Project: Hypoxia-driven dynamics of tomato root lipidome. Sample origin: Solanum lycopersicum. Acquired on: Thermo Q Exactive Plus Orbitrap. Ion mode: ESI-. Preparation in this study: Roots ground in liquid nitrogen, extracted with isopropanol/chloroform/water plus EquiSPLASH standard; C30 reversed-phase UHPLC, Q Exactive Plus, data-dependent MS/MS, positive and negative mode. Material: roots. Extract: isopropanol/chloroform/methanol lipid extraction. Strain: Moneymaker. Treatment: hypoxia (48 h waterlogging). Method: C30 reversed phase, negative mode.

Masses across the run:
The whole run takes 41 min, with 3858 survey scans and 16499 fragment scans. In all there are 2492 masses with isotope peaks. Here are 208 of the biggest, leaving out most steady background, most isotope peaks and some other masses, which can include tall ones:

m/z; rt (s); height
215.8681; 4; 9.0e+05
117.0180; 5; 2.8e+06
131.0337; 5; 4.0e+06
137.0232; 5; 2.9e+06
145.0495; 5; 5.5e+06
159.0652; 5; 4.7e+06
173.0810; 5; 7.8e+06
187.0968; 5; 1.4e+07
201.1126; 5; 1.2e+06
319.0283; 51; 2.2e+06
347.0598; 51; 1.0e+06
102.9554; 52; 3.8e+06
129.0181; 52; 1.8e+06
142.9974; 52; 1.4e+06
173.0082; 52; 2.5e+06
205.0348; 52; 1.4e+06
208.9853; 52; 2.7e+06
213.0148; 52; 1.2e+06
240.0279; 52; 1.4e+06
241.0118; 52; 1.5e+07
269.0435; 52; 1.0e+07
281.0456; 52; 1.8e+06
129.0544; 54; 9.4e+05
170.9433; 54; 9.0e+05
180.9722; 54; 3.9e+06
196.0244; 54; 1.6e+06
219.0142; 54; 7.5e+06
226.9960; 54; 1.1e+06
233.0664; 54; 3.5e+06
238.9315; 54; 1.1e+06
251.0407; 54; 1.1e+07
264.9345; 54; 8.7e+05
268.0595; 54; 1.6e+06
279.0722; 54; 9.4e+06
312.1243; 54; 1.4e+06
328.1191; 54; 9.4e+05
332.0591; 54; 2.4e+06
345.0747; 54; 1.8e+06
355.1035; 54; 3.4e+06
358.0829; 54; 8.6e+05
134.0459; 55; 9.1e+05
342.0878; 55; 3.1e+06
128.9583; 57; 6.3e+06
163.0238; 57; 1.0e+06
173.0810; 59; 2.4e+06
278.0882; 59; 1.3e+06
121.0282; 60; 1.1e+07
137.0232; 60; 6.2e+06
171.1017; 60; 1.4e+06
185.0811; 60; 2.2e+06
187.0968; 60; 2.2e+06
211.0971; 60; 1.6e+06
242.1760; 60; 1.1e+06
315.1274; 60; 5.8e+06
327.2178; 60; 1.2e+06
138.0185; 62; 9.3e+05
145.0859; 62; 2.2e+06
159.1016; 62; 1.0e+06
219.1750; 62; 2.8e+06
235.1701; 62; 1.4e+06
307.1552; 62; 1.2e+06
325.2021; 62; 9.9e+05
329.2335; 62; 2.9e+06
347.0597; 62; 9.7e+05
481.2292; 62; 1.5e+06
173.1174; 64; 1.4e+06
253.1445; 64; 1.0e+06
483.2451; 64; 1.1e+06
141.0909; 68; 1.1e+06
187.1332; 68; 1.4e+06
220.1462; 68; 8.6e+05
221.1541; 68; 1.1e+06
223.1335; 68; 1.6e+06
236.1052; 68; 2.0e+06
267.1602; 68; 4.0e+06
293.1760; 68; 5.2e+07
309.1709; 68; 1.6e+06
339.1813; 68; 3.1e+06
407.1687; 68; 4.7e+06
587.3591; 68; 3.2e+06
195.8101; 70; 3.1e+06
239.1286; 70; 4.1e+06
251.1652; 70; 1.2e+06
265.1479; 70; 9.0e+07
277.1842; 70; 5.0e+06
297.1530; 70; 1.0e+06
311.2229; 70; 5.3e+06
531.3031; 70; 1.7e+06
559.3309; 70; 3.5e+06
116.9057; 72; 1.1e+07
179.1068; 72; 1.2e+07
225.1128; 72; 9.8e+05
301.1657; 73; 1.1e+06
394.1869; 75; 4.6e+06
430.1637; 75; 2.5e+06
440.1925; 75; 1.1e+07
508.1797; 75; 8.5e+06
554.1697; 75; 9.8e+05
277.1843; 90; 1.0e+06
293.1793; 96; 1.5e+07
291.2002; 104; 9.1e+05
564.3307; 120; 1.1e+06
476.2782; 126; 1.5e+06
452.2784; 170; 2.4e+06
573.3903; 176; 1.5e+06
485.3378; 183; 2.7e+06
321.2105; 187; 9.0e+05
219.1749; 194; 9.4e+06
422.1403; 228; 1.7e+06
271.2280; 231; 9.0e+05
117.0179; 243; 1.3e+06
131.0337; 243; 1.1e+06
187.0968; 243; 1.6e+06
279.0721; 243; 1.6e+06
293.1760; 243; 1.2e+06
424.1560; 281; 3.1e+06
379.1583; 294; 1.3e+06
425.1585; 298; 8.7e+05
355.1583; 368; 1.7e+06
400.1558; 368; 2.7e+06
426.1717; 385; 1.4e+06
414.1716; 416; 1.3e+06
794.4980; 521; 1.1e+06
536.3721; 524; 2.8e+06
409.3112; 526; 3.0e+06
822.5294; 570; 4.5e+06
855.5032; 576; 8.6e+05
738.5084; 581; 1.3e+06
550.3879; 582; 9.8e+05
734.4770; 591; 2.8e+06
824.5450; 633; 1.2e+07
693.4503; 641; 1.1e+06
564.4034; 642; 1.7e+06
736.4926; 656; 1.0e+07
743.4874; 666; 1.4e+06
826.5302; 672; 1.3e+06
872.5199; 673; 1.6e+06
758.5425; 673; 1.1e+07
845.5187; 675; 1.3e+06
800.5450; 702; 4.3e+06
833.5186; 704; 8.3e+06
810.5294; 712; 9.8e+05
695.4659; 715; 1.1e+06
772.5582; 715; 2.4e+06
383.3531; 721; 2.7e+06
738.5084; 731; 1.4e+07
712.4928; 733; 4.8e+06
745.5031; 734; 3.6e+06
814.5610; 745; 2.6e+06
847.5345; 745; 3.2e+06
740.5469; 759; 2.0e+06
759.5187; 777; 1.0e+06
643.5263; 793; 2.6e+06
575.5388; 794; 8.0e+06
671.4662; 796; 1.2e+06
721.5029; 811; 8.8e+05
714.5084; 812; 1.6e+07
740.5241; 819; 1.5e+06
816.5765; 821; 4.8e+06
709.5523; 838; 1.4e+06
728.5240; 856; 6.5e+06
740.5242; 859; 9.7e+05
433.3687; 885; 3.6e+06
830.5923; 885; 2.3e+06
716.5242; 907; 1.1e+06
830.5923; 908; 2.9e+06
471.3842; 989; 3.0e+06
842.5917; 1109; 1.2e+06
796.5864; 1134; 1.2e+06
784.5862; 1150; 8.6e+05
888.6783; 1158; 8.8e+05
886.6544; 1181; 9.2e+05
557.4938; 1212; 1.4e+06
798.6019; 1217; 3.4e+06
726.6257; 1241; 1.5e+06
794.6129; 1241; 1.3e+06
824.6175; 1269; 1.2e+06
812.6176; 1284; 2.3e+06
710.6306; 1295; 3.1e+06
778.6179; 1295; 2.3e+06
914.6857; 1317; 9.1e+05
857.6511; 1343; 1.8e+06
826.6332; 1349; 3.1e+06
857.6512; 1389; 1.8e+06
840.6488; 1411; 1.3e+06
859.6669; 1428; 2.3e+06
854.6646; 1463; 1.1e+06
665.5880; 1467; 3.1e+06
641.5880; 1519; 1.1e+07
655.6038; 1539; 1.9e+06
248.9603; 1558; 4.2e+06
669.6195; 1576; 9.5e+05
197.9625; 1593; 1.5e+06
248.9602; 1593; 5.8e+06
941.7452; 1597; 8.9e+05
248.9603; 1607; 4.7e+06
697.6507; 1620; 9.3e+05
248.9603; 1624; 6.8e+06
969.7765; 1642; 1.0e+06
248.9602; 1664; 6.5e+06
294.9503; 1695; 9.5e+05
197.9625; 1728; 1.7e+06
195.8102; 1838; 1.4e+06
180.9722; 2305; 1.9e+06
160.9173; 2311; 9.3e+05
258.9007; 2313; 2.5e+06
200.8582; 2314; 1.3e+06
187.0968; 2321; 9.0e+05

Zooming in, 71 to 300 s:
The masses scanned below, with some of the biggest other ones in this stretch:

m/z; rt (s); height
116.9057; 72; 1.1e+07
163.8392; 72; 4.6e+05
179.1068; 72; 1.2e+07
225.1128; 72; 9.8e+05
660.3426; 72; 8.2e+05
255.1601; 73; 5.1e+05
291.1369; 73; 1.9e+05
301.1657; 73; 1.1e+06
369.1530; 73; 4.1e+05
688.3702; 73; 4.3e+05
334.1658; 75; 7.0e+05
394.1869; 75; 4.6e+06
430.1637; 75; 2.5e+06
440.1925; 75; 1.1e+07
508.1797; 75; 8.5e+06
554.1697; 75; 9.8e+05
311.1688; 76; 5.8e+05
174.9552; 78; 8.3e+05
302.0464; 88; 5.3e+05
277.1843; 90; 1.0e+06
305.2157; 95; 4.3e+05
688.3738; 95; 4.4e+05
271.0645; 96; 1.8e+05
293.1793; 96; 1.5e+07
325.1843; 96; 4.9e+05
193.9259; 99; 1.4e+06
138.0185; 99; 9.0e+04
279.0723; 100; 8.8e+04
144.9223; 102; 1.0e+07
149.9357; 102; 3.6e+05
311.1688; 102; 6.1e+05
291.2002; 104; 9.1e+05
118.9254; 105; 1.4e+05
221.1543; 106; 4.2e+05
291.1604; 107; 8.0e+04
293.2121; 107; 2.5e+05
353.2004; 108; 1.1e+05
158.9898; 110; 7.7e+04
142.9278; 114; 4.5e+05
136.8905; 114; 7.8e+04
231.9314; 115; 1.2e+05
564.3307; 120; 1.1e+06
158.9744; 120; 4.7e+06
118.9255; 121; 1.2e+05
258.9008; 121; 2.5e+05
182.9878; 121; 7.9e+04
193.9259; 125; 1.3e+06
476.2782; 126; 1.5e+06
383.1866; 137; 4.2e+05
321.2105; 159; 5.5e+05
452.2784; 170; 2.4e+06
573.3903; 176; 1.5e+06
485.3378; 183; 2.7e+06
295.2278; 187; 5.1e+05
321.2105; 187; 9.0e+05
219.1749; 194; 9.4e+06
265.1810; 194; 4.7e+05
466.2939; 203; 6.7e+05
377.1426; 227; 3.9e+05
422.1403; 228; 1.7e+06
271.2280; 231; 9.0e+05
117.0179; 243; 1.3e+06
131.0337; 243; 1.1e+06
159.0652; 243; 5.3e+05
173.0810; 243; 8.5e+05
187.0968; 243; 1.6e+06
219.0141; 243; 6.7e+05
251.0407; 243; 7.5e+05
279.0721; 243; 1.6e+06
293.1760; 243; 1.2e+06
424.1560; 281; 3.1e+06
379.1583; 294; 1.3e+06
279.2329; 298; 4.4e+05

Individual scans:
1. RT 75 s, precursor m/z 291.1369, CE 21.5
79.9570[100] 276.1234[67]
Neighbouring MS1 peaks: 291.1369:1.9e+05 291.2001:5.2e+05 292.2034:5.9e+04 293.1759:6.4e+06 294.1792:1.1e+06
Tentative composition C14H24ClO4-. This ion alone may not settle the call. The spectrum may be mixed.

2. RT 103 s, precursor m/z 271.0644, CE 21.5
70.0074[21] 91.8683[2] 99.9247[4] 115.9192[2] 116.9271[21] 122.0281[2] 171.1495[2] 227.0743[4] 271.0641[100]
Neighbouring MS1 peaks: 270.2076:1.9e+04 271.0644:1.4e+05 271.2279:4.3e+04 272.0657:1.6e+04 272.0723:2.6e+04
Reads as inorganic or metal-containing ion. This scan alone may not settle the call. Confidence 0.78.

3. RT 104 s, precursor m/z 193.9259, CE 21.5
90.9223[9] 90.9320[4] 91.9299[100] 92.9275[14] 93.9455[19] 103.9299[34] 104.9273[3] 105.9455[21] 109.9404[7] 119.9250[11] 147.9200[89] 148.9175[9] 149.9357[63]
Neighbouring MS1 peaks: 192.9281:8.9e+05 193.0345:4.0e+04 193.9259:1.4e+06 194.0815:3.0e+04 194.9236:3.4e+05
Reads as inorganic or metal-containing ion. Confidence 0.80.

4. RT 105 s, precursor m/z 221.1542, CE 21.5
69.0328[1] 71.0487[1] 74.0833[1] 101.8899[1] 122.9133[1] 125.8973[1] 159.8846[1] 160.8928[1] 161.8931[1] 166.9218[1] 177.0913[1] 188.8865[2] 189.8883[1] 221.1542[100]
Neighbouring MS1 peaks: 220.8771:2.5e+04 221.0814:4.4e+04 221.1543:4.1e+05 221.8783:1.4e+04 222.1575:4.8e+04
Tentative composition C14H21O2-. This scan alone may not settle the call.

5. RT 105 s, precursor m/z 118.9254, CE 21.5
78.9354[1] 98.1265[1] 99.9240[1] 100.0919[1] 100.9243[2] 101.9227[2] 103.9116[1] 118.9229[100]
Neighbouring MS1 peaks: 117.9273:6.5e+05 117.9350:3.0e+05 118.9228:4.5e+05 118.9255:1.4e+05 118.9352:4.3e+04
Reads as inorganic or metal-containing ion. Confidence 0.80.

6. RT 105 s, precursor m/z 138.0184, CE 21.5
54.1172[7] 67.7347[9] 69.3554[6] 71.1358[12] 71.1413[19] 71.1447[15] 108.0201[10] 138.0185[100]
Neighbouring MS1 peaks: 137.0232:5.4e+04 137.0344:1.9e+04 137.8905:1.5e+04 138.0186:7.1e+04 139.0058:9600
Reads as inorganic or metal-containing ion. This scan alone may not settle the call. Confidence 0.78.

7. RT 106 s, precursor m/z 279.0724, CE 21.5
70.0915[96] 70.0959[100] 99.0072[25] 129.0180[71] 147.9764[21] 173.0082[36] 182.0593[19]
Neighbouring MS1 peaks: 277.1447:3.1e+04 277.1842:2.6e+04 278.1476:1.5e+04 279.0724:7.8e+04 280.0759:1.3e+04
Tentative composition C10H15O9-. This scan alone may not settle the call.

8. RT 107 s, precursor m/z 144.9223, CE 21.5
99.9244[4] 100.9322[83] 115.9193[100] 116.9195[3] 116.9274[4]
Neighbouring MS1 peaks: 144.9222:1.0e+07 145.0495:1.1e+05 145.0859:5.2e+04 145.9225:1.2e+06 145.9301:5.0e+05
Reads as inorganic or metal-containing ion. Confidence 0.80.

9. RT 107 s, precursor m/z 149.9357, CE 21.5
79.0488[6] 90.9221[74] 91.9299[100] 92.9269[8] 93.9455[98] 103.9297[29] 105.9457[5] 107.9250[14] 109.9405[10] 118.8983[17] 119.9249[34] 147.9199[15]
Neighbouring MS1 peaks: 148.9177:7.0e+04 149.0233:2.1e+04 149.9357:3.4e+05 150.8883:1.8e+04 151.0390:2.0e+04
Reads as inorganic or metal-containing ion. Confidence 0.80.

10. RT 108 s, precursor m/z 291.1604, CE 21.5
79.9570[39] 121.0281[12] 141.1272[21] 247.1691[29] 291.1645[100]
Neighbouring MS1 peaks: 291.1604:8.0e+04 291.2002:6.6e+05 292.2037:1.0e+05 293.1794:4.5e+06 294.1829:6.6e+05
Tentative composition C17H23O4-. The spectrum may be mixed.

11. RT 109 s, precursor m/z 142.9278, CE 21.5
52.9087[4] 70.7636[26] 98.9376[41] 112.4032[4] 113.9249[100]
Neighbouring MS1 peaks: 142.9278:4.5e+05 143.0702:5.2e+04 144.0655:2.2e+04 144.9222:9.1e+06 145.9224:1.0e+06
Reads as inorganic or metal-containing ion. This scan alone may not settle the call. Confidence 0.78.

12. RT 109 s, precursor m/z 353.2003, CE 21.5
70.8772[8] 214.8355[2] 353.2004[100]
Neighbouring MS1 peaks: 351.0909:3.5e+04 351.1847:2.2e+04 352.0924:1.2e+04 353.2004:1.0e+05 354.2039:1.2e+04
Tentative composition C16H33O6S-. This ion alone may not settle the call.

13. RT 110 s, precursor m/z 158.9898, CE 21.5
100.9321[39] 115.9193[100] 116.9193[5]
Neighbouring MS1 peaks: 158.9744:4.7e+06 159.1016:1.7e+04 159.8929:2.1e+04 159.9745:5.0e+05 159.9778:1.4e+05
Reads as inorganic or metal-containing ion. Confidence 0.80. The spectrum may be mixed.

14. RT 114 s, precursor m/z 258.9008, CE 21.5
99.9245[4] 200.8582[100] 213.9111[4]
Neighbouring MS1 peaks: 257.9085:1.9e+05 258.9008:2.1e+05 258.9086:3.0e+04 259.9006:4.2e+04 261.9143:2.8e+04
Reads as inorganic or metal-containing ion. This scan alone may not settle the call. Confidence 0.78.

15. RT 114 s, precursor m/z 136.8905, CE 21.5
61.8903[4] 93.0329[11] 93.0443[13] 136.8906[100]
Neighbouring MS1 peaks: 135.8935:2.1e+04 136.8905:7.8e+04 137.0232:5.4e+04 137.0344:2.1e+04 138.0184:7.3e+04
Reads as inorganic or metal-containing ion. This scan alone may not settle the call. Confidence 0.78.

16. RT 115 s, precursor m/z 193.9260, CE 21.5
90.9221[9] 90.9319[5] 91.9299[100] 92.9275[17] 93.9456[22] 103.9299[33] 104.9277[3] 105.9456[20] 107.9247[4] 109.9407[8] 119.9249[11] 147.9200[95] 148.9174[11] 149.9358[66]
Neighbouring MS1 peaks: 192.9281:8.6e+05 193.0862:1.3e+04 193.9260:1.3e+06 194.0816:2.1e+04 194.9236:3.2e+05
Reads as inorganic or metal-containing ion. Confidence 0.80.

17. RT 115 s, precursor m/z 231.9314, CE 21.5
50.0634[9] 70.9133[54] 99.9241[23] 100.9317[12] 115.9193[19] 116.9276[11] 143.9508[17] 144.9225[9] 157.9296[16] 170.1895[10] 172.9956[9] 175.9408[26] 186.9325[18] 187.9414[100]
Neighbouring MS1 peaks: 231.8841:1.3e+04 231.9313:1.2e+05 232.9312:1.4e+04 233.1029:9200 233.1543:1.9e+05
Reads as inorganic or metal-containing ion. Confidence 0.80.

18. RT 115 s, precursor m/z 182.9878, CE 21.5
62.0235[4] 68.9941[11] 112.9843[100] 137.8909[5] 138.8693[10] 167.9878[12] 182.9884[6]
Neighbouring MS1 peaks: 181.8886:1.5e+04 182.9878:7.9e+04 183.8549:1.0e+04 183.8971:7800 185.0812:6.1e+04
Reads as inorganic or metal-containing ion. This scan alone may not settle the call. Confidence 0.78.

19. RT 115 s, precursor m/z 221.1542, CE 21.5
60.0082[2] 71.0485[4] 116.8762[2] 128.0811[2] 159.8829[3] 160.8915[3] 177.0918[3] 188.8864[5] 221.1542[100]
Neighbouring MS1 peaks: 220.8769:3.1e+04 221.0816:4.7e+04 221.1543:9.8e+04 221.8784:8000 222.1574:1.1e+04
Tentative composition C14H21O2-. This scan alone may not settle the call.

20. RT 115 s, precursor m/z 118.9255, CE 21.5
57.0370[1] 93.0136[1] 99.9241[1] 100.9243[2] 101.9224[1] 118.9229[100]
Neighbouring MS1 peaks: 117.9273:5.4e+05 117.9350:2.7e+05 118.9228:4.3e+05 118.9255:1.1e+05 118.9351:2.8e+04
Reads as inorganic or metal-containing ion. Confidence 0.65.

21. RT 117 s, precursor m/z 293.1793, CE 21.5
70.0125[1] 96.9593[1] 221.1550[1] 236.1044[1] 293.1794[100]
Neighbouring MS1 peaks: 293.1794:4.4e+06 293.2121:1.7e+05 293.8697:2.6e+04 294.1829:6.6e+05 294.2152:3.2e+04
Assigned product ions: 221.1550 C14H21O2-, 96.9593 HO4S-. [M-H]- of C14H30O4S; a weak lead is Myristyl sulfate, CCCCCCCCCCCCCCOS(=O)(=O)O or something close to it.

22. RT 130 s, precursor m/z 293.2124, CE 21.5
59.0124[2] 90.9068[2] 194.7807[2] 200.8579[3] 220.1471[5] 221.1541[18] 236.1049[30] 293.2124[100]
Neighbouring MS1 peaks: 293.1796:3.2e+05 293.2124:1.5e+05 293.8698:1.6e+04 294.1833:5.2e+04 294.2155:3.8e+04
Tentative composition C18H29O3-. This ion alone may not settle the call. The spectrum may be mixed.

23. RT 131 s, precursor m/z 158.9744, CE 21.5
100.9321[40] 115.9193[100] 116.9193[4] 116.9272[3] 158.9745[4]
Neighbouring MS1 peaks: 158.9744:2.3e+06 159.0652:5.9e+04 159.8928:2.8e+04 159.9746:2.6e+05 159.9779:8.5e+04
Reads as inorganic or metal-containing ion. Confidence 0.80.

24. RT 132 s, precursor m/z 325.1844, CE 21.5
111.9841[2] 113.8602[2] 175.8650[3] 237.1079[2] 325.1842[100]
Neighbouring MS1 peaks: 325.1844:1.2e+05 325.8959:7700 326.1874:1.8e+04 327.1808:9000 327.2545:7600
The ion is C18H29O3S-. This scan alone may not settle the call.

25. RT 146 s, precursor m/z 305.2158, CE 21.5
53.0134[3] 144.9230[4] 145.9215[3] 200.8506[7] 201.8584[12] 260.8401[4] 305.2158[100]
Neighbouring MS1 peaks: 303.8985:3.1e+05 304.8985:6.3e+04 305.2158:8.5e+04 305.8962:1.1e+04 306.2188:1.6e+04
The ion is C16H33O3S-. This scan alone may not settle the call.

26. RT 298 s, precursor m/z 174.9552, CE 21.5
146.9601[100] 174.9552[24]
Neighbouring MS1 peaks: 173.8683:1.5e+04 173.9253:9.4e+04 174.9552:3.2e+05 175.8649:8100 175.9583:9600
Reads as inorganic or metal-containing ion. Confidence 0.65.

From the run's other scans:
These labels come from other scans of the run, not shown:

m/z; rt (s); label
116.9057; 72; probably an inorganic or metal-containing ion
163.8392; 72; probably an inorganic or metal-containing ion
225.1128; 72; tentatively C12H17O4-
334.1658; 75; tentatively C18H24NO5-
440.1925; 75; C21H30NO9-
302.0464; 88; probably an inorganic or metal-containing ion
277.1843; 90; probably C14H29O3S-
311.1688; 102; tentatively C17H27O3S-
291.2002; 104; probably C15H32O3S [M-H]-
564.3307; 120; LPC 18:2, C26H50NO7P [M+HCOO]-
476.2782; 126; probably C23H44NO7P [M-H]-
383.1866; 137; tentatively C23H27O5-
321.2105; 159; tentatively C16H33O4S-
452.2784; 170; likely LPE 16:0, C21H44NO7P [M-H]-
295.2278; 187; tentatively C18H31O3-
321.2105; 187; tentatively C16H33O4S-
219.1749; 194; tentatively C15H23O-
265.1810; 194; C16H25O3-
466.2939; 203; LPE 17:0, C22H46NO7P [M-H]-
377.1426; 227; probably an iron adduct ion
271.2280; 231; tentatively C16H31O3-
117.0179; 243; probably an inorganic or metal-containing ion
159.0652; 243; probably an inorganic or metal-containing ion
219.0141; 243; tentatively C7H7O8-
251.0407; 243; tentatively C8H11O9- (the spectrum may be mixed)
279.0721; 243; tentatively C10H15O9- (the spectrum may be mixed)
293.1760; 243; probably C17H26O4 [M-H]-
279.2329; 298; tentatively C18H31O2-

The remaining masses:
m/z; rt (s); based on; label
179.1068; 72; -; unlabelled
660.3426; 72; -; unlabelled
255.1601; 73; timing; probably [M-H]- of the molecule that gives 291.1369 (tentatively C14H24O4)
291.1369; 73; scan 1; tentatively C14H24ClO4- (the spectrum may be mixed), which with 255.1601, 301.1657 and 369.1530 fits [M+Cl]- of C14H24O4
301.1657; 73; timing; probably [M+HCOO]- of the molecule that gives 291.1369 (tentatively C14H24O4)
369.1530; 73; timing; probably [M+CF3COO]- of the molecule that gives 291.1369 (tentatively C14H24O4)
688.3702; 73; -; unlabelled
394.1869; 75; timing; probably [M-H]- of the molecule that gives 440.1925 (C20H29NO7)
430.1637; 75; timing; probably [M+Cl]- of the molecule that gives 440.1925 (C20H29NO7)
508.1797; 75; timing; probably [M+HCOO+HCOONa]- of the molecule that gives 440.1925 (C20H29NO7)
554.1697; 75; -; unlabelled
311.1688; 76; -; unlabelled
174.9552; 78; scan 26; probably an inorganic or metal-containing ion
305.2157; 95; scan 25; probably C16H33O3S-
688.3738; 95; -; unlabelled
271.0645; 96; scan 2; probably an inorganic or metal-containing ion
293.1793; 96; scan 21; tentatively Myristyl sulfate or an isomer, C14H30O4S [M-H]-, usually a lab contaminant
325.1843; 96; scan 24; probably C18H29O3S-
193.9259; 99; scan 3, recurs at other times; probably an inorganic or metal-containing ion (perhaps background, or a peak's tail)
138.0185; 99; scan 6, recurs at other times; probably an inorganic or metal-containing ion (perhaps background, or a peak's tail)
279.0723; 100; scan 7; tentatively C10H15O9-
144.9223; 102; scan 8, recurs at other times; probably an inorganic or metal-containing ion (perhaps background, or a peak's tail)
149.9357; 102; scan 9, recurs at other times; probably an inorganic or metal-containing ion (perhaps background, or a peak's tail)
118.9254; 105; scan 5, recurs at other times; probably an inorganic or metal-containing ion (perhaps background, or a peak's tail)
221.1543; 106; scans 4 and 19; tentatively C14H21O2-
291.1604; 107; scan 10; tentatively C17H23O4- (the spectrum may be mixed)
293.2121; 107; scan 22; tentatively C18H29O3- (the spectrum may be mixed)
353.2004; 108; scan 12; tentatively C16H33O6S-
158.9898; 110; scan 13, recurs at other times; probably an inorganic or metal-containing ion (perhaps background, or a peak's tail)
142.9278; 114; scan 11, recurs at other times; probably an inorganic or metal-containing ion (perhaps background, or a peak's tail)
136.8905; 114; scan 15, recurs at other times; probably an inorganic or metal-containing ion (perhaps background, or a peak's tail)
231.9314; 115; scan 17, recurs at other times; probably an inorganic or metal-containing ion (perhaps background, or a peak's tail)
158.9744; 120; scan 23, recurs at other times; probably an inorganic or metal-containing ion (perhaps background, or a peak's tail)
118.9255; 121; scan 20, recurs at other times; probably an inorganic or metal-containing ion (perhaps background, or a peak's tail)
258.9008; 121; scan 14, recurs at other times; probably an inorganic or metal-containing ion (perhaps background, or a peak's tail)
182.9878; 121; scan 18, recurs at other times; probably an inorganic or metal-containing ion (perhaps background, or a peak's tail)
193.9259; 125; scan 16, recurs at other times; probably an inorganic or metal-containing ion (perhaps background, or a peak's tail)
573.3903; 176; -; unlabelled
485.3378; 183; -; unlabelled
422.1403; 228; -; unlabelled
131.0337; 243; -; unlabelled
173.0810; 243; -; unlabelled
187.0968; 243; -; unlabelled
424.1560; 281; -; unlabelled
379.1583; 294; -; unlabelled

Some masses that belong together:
- At 73 s, 4 masses probably come from one molecule, C14H24O4: 291.1369 [M+Cl]-, 255.1601 [M-H]-, 301.1657 [M+HCOO]- and 369.1530 [M+CF3COO]-.
- At 75 s, 4 masses probably come from one molecule, C20H29NO7: 440.1925 [M+HCOO]-, 394.1869 [M-H]-, 430.1637 [M+Cl]- and 508.1797 [M+HCOO+HCOONa]-.